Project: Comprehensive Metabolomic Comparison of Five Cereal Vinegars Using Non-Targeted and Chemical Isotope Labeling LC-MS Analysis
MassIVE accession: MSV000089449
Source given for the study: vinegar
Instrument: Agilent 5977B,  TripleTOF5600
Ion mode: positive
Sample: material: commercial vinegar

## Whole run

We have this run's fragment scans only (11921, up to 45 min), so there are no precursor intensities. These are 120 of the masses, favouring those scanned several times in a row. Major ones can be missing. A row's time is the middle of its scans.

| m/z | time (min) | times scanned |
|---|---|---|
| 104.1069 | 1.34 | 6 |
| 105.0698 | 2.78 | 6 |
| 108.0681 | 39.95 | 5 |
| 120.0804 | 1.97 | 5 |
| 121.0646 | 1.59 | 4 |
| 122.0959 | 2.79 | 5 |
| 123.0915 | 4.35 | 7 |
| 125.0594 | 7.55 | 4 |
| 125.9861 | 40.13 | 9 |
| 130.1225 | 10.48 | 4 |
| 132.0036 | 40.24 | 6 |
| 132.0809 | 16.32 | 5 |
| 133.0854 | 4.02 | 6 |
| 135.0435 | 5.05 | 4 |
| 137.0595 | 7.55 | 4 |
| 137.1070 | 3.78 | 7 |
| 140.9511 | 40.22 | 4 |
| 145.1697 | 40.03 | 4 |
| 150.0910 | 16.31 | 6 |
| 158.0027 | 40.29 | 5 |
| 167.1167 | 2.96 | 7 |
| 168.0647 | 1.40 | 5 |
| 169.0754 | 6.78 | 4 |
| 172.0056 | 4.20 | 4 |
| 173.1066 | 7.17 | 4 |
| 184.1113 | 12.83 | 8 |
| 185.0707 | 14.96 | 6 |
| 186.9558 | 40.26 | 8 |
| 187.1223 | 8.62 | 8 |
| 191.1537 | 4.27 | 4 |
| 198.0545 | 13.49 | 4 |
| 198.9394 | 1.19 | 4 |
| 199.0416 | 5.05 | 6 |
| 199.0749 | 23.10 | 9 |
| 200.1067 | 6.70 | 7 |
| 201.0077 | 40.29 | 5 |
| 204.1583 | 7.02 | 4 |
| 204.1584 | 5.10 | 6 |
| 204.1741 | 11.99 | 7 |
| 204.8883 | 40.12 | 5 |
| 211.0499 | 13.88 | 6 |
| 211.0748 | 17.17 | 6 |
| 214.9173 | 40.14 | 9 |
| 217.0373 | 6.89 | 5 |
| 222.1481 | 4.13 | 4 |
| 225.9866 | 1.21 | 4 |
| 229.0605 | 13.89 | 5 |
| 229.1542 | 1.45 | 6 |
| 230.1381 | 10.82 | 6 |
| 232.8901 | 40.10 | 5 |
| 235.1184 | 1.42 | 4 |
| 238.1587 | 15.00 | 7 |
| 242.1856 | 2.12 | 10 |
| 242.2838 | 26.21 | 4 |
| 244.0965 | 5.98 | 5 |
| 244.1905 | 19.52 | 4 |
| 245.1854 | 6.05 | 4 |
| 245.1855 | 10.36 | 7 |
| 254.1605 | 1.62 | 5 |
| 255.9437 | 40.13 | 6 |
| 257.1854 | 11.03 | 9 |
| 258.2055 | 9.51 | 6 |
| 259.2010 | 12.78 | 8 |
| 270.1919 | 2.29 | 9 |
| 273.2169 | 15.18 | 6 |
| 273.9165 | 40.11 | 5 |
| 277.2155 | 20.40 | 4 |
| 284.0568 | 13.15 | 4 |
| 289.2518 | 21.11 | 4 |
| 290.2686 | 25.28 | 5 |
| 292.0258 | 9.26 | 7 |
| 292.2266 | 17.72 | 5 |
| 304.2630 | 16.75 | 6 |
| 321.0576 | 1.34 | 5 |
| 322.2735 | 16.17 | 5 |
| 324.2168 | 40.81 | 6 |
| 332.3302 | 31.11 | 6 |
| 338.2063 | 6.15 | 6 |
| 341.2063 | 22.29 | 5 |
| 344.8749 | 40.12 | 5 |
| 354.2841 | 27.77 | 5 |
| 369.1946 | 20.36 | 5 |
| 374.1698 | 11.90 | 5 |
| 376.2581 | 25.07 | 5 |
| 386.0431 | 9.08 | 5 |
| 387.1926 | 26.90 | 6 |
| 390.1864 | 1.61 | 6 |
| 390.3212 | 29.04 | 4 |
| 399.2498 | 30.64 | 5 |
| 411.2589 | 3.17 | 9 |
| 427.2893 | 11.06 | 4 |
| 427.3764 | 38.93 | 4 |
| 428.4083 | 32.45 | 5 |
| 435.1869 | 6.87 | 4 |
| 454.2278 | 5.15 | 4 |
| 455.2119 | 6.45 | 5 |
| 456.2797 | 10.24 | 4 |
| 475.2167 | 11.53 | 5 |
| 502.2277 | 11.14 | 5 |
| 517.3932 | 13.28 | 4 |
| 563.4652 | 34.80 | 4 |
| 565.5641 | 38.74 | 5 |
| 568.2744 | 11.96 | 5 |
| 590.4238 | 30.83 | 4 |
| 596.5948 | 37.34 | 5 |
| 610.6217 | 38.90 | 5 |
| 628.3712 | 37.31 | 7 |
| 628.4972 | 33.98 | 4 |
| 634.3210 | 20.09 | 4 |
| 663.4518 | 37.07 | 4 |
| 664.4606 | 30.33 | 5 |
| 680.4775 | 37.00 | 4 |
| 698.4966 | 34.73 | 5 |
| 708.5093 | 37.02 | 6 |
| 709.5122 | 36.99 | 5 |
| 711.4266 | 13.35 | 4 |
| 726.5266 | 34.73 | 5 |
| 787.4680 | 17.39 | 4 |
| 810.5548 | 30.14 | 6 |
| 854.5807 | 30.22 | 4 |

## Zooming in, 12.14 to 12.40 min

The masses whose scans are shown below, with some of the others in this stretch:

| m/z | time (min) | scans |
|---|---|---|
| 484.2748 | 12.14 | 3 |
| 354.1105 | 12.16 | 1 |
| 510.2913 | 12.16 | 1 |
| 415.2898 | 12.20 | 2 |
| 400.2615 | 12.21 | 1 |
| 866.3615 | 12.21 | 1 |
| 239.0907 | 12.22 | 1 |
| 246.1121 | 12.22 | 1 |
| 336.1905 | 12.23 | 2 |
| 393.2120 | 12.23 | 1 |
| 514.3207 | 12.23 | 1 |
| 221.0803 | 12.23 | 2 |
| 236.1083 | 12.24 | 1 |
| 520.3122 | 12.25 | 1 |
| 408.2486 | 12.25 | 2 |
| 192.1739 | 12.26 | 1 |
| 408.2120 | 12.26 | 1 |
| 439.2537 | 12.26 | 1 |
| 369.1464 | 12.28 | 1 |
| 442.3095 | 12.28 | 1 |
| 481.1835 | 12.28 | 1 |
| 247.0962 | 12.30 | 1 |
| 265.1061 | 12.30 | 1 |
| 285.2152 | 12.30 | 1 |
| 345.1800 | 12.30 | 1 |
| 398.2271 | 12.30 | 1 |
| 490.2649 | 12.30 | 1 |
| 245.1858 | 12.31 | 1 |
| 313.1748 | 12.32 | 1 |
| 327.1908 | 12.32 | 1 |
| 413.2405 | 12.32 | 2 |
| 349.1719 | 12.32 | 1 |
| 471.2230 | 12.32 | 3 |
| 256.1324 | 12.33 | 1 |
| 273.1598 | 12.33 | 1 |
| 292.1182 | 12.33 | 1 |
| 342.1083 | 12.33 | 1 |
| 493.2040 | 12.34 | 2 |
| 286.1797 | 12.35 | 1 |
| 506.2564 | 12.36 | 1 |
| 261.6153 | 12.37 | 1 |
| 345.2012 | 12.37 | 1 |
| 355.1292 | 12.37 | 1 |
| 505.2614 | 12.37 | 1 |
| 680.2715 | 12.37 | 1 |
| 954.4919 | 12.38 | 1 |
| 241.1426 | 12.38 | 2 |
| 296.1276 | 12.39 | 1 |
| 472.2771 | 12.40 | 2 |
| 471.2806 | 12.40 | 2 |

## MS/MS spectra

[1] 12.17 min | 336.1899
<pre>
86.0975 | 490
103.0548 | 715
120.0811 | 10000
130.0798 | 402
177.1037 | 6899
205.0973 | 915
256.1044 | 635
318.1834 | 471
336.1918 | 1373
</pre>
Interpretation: C17H26N3O4+; most likely C17H25N3O4 as [M+H]+. No structure assigned.
Assigned peaks: 86.0975 C5H12N+; 103.0548 C8H7+; 120.0811 C8H10N+; 177.1037 C10H13N2O+ loss of C7H13NO3; 205.0973 C11H13N2O2+ loss of C6H13NO2; 318.1834 C17H24N3O3+ loss of H2O; 336.1918 C17H26N3O4+ (precursor)
Candidates for C17H25N3O4 [M+H]+, with the chance of each: Gly-Phe-Leu, CC(C)CC(NC(=O)C(Cc1ccccc1)NC(=O)CN)C(=O)O: 0.20; Gly-Phe-Ile, CCC(C)C(NC(=O)C(Cc1ccccc1)NC(=O)CN)C(=O)O: 0.06; Phe-Gly-Leu, CC(C)CC(NC(=O)CNC(=O)C(N)Cc1ccccc1)C(=O)O: 0.03; none of these: 0.71

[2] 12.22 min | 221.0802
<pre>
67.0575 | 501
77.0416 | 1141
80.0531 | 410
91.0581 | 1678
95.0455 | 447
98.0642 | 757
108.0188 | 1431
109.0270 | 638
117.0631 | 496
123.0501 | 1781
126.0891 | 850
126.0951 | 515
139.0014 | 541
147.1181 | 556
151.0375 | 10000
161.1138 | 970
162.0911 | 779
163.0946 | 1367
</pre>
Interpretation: Best ion formula, uncertain: C12H13O4+.

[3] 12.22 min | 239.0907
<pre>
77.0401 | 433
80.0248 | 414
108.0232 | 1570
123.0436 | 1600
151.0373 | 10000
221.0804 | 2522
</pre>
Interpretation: Best ion formula, uncertain: C12H15O5+. Another ion of the same compound would help confirm this. Some main peaks are unassigned, so the spectrum may be mixed.

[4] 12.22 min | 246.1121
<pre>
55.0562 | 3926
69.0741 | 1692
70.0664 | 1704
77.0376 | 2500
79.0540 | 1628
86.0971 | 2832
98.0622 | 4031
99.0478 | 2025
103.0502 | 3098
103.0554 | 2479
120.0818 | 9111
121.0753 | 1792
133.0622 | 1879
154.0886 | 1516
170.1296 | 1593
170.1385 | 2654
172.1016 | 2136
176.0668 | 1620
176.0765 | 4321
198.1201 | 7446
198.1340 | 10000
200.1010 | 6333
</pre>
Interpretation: Best ion formula, uncertain: C14H16NO3+. Some main peaks are unassigned, so the spectrum may be mixed.

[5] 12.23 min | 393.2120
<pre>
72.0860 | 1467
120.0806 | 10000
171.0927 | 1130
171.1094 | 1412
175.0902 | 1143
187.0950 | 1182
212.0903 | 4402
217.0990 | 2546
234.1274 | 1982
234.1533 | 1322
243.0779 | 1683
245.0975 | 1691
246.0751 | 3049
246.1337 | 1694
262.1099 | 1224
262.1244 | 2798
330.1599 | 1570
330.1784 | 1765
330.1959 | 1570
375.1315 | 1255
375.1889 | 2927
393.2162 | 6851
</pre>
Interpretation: Best ion formula, uncertain: C19H29N4O5+.
Assigned peaks: 120.0806 C8H10N+; 171.0927 C11H11N2+; 212.0903 C8H12N4O3+•; 234.1274 C17H16N+; 246.1337 C11H20NO5+ loss of C8H9N3; 262.1099 C17H14N2O+•; 262.1244 C18H16NO+; 330.1599 C18H22N2O4+•; 393.2162 C19H29N4O5+ (precursor)
Candidates for C19H28N4O5 [M+H]+, with the chance of each: Phe-Asn-Ile, CCC(C)C(NC(=O)C(CC(N)=O)NC(=O)C(N)Cc1ccccc1)C(=O)O: 0.13; Phe-Asn-Leu, CC(C)CC(NC(=O)C(CC(N)=O)NC(=O)C(N)Cc1ccccc1)C(=O)O: 0.07; Asn-Phe-Leu, CC(C)CC(NC(=O)C(Cc1ccccc1)NC(=O)C(N)CC(N)=O)C(=O)O: 0.07; CC(C)CC(NC(=O)C(Cc1ccccc1)NC(=O)CNC(=O)CN)C(=O)O: 0.06; none of these: 0.67

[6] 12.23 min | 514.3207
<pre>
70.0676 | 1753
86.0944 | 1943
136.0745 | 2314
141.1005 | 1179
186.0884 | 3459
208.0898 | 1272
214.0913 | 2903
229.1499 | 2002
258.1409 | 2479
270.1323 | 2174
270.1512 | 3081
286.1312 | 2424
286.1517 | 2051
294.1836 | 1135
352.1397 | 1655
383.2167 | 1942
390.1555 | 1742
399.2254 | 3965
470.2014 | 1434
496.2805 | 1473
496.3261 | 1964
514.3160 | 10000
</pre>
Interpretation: No annotation.

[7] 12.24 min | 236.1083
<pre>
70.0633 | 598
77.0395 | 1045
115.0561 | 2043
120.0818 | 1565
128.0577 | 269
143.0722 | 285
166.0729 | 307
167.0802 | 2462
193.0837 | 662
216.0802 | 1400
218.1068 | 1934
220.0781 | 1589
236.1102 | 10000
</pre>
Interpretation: Small ions: 77.0395 C6H5+.

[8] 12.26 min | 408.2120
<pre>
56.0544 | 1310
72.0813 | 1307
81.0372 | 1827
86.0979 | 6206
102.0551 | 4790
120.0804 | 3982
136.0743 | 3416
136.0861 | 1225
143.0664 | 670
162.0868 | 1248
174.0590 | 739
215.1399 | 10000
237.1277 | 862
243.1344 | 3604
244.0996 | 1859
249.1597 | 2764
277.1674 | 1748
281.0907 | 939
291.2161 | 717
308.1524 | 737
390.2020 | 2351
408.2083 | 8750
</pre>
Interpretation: Neutral losses: H2O to 390.2020. Small ions: 120.0804 C8H10N+, 102.0551 C4H8NO2+, 72.0813 C4H10N+.

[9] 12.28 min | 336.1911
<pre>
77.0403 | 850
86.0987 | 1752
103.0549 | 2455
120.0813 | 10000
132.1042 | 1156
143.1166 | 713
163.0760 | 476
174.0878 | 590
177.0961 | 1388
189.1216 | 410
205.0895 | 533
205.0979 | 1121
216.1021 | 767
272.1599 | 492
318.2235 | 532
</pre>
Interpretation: C17H26N3O4+; most likely C17H25N3O4 as [M+H]+. No structure assigned.
Assigned peaks: 103.0549 C8H7+; 120.0813 C8H10N+; 163.0760 C10H11O2+ loss of C7H15N3O2; 174.0878 C6H12N3O3+ loss of C11H14O; 205.0979 C11H13N2O2+ loss of C6H13NO2; 216.1021 C13H14NO2+ loss of C4H12N2O2; 272.1599 C12H22N3O4+ loss of C5H4
Candidates for C17H25N3O4 [M+H]+, with the chance of each: Phe-Gly-Leu, CC(C)CC(NC(=O)CNC(=O)C(N)Cc1ccccc1)C(=O)O: 0.46; Phe-Gly-Ile, CCC(C)C(NC(=O)CNC(=O)C(N)Cc1ccccc1)C(=O)O: 0.05; none of these: 0.49

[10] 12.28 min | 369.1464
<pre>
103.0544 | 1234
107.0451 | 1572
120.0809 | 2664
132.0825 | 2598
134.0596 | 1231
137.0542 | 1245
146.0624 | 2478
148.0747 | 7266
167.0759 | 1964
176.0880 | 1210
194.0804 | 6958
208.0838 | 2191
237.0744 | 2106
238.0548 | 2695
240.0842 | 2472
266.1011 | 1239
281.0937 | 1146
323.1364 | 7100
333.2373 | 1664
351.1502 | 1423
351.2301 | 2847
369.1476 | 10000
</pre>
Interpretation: Small ions: 120.0809 C8H10N+, 103.0544 C8H7+.

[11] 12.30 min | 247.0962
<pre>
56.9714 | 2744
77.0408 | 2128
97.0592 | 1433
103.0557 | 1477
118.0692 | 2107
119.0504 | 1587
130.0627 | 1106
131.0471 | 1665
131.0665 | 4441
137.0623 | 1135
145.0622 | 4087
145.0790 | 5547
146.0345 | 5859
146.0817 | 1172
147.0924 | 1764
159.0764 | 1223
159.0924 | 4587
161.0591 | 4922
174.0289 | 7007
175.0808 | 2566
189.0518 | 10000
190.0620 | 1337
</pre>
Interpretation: The ion is C14H15O4+. Some main peaks are unassigned, so the spectrum may be mixed.

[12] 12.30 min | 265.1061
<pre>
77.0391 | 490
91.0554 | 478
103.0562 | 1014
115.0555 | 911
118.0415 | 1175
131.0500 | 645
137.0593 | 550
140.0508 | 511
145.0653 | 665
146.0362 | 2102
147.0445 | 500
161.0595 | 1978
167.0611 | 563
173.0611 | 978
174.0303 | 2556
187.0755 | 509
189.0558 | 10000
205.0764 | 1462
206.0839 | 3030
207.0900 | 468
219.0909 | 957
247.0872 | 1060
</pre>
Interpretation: C14H17O5+; most likely C14H16O5 as [M+H]+. No structure assigned.
Assigned peaks: 77.0391 C6H5+ loss of C8H12O5; 91.0554 C7H7+ loss of C7H10O5; 115.0555 C9H7+ loss of C5H10O5; 118.0415 C8H6O+•; 131.0500 C9H7O+ loss of C5H10O4; 137.0593 C8H9O2+ loss of C6H8O3; 145.0653 C10H9O+ loss of C4H8O4; 146.0362 C9H6O2+•; 147.0445 C9H7O2+ loss of C5H10O3; 161.0595 C10H9O2+ loss of C4H8O3; 174.0303 C10H6O3+•; 187.0755 C12H11O2+ loss of C2H6O3; 189.0558 C11H9O3+ loss of C3H8O2

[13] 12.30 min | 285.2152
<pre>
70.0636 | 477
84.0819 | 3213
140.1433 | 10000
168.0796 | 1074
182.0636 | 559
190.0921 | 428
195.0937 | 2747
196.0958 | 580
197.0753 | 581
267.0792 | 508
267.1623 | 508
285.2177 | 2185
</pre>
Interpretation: Ranked ion formulas (unconfirmed): C15H29N2O3+ 0.22. Small ions: 140.1433 C9H18N+, 84.0819 C5H10N+.

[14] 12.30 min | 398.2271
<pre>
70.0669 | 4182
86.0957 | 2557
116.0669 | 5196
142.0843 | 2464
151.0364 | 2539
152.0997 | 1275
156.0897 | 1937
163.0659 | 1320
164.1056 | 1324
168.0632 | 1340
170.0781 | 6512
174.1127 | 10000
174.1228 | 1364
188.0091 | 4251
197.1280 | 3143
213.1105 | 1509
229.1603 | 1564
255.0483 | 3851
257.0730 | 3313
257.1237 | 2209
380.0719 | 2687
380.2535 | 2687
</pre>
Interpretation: Small ions: 174.1228 C7H16N3O2+, 86.0957 C5H12N+.

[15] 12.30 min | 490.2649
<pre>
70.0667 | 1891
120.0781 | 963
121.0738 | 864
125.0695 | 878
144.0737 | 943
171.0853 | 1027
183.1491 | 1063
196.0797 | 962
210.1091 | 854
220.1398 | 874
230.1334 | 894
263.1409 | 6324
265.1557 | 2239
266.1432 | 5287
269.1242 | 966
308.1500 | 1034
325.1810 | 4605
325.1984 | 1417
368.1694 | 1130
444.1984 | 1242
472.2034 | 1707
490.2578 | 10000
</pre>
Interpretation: Not annotated.

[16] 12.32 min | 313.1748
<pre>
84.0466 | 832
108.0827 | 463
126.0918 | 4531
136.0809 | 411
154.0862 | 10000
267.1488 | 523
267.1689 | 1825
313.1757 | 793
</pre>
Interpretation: C15H25N2O5+; most likely C15H24N2O5 as [M+H]+. No structure assigned.
Assigned peaks: 126.0918 C7H12NO+ loss of C8H13NO4; 154.0862 C8H12NO2+ loss of C7H13NO3; 267.1689 C14H23N2O3+ loss of CH2O2; 313.1757 C15H25N2O5+ (precursor)

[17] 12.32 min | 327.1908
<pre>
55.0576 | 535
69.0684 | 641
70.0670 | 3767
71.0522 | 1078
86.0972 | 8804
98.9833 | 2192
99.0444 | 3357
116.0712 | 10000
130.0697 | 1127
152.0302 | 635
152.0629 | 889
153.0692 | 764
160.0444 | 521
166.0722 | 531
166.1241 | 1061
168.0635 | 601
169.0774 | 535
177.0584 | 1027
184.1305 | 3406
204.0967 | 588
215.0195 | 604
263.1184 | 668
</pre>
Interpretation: Small ions: 116.0712 C5H10NO2+, 86.0972 C5H12N+.

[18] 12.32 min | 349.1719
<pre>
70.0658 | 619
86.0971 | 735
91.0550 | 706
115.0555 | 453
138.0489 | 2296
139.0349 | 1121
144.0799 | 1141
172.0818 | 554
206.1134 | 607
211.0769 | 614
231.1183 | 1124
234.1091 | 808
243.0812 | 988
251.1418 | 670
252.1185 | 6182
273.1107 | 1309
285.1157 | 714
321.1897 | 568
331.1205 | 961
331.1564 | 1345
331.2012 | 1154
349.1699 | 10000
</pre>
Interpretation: Best ion formula, uncertain: C13H25N4O7+. The call may need more than this one scan.
Assigned peaks: 70.0658 C4H8N+; 86.0971 C5H12N+; 91.0550 C7H7+; 139.0349 C2H7N2O5+; 144.0799 C10H10N+; 206.1134 C7H16N3O4+ loss of C6H9NO3; 234.1091 C8H16N3O5+ loss of C5H9NO2; 252.1185 C8H18N3O6+ loss of C5H7NO; 349.1699 C13H25N4O7+ (precursor)
Candidates for C13H24N4O7 [M+H]+, with the chance of each: Ser-Asp-Lys, NCCCCC(NC(=O)C(CC(=O)O)NC(=O)C(N)CO)C(=O)O: 0.16; aspartylseryllysine, NCCCCC(NC(=O)C(CO)NC(=O)C(N)CC(=O)O)C(=O)O: 0.03; none of these: 0.81

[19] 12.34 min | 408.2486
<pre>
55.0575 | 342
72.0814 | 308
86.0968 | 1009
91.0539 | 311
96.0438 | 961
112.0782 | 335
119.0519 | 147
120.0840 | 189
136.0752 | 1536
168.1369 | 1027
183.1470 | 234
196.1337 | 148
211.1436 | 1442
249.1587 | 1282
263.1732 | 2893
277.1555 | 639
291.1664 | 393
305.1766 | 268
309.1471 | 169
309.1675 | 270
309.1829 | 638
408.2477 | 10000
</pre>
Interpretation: Best ion formula, uncertain: C21H34N3O5+.
Assigned peaks: 72.0814 C4H10N+; 86.0968 C5H12N+; 91.0539 C7H7+; 96.0438 C5H6NO+; 136.0752 C8H10NO+; 196.1337 C11H18NO2+; 211.1436 C11H19N2O2+ loss of C10H15NO3; 249.1587 C14H21N2O2+ loss of C7H13NO3; 277.1555 C15H21N2O3+ loss of C6H13NO2; 305.1766 C18H25O4+ loss of C3H9N3O; 309.1829 C16H25N2O4+ loss of C5H9NO; 408.2477 C21H34N3O5+ (precursor)

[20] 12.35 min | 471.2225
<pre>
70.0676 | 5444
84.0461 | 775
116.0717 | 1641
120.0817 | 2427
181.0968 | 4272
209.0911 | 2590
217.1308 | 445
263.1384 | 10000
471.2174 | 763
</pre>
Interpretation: C24H31N4O6+; most likely C24H30N4O6 as [M+H]+. No structure assigned. Likely class: Polypeptides.
Assigned peaks: 116.0717 C5H10NO2+; 120.0817 C8H10N+; 181.0968 C9H13N2O2+; 209.0911 C10H13N2O3+; 263.1384 C14H19N2O3+
Candidates, with the chance of each: O=C1CCC(C(=O)N2CCCC2C(=O)NC(Cc2ccccc2)C(=O)N2CCCC2C(=O)O)N1 as [M+H]+ (in silico): 0.07; O=C1CCC(C(=O)N2CCCC2C(=O)N2CCCC2C(=O)NC(Cc2ccccc2)C(=O)O)N1 as [M+H]+ (in silico): 0.05; NC(CCC(=O)O)C(=O)N1CCCC1C(=O)NC(Cc1ccccc1)C(=O)N1CCCC1C(=O)O as [M+H-H2O]+ (in silico): 0.03; none of these: 0.85

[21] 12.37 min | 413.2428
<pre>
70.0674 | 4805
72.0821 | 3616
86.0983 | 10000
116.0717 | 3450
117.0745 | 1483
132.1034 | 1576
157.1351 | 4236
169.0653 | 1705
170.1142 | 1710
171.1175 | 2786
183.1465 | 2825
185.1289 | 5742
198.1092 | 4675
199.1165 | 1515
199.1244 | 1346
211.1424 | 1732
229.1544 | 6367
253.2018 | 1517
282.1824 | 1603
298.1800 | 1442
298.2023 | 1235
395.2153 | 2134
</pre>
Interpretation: Small ions: 171.1175 C13H15+, 116.0717 C5H10NO2+.

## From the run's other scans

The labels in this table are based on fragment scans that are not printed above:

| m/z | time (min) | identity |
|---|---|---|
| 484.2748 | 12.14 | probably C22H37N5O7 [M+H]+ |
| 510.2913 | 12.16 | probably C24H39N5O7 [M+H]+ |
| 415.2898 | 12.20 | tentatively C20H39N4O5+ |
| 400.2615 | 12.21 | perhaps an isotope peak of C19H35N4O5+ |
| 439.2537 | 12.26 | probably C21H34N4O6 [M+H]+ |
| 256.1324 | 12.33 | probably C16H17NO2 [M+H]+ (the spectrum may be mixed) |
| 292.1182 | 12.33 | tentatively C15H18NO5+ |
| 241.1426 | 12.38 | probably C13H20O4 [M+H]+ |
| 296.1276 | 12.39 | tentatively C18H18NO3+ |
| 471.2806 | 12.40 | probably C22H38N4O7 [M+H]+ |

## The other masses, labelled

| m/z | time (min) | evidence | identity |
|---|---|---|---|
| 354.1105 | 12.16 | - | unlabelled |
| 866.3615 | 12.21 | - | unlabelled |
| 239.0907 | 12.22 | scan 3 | tentatively C12H15O5+ (the spectrum may be mixed) |
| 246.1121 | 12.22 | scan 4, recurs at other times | tentatively C14H16NO3+ (the spectrum may be mixed) (perhaps background, or a peak's tail) |
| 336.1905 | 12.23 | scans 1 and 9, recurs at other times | probably C17H25N3O4 [M+H]+ (perhaps background, or a peak's tail) |
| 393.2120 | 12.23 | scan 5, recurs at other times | tentatively C19H29N4O5+ (perhaps background, or a peak's tail) |
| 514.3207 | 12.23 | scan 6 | unlabelled |
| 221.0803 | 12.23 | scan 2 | tentatively C12H13O4+ |
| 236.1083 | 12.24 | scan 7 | unlabelled |
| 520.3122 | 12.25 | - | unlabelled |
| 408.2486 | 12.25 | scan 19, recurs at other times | tentatively C21H34N3O5+ (perhaps background, or a peak's tail) |
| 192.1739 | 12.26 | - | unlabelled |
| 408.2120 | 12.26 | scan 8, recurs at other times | unlabelled (perhaps background, or a peak's tail) |
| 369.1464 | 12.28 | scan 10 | unlabelled |
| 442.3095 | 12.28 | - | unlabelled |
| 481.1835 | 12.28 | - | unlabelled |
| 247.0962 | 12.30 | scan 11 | probably C14H15O4+ (the spectrum may be mixed) |
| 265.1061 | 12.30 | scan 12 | probably C14H16O5 [M+H]+ |
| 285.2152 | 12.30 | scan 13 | unlabelled |
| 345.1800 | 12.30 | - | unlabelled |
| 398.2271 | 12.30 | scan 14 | unlabelled |
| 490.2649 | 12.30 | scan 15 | unlabelled |
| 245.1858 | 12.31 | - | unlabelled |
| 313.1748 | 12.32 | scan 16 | probably C15H24N2O5 [M+H]+ |
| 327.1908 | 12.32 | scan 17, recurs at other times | unlabelled (perhaps background, or a peak's tail) |
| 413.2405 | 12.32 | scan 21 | unlabelled |
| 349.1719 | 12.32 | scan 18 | tentatively C13H25N4O7+ |
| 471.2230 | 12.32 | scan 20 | probably C24H30N4O6 [M+H]+ |
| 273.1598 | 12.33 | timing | probably [M+NH4]+ of the molecule that gives 256.1324 (C16H17NO2) |
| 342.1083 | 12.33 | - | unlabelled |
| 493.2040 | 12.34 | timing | probably [M+Na]+ of the molecule that gives 471.2230 (C24H30N4O6) |
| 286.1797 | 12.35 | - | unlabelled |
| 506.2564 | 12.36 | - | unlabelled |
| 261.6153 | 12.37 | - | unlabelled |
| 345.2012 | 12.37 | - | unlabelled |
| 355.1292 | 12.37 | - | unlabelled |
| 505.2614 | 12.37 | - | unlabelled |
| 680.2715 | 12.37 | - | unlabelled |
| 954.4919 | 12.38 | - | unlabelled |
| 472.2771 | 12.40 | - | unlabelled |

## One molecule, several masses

- At 12.32 min, 2 masses probably come from one molecule, C24H30N4O6: 471.2230 [M+H]+ and 493.2040 [M+Na]+.
- At 12.33 min, 2 masses probably come from one molecule, C16H17NO2: 256.1324 [M+H]+ and 273.1598 [M+NH4]+.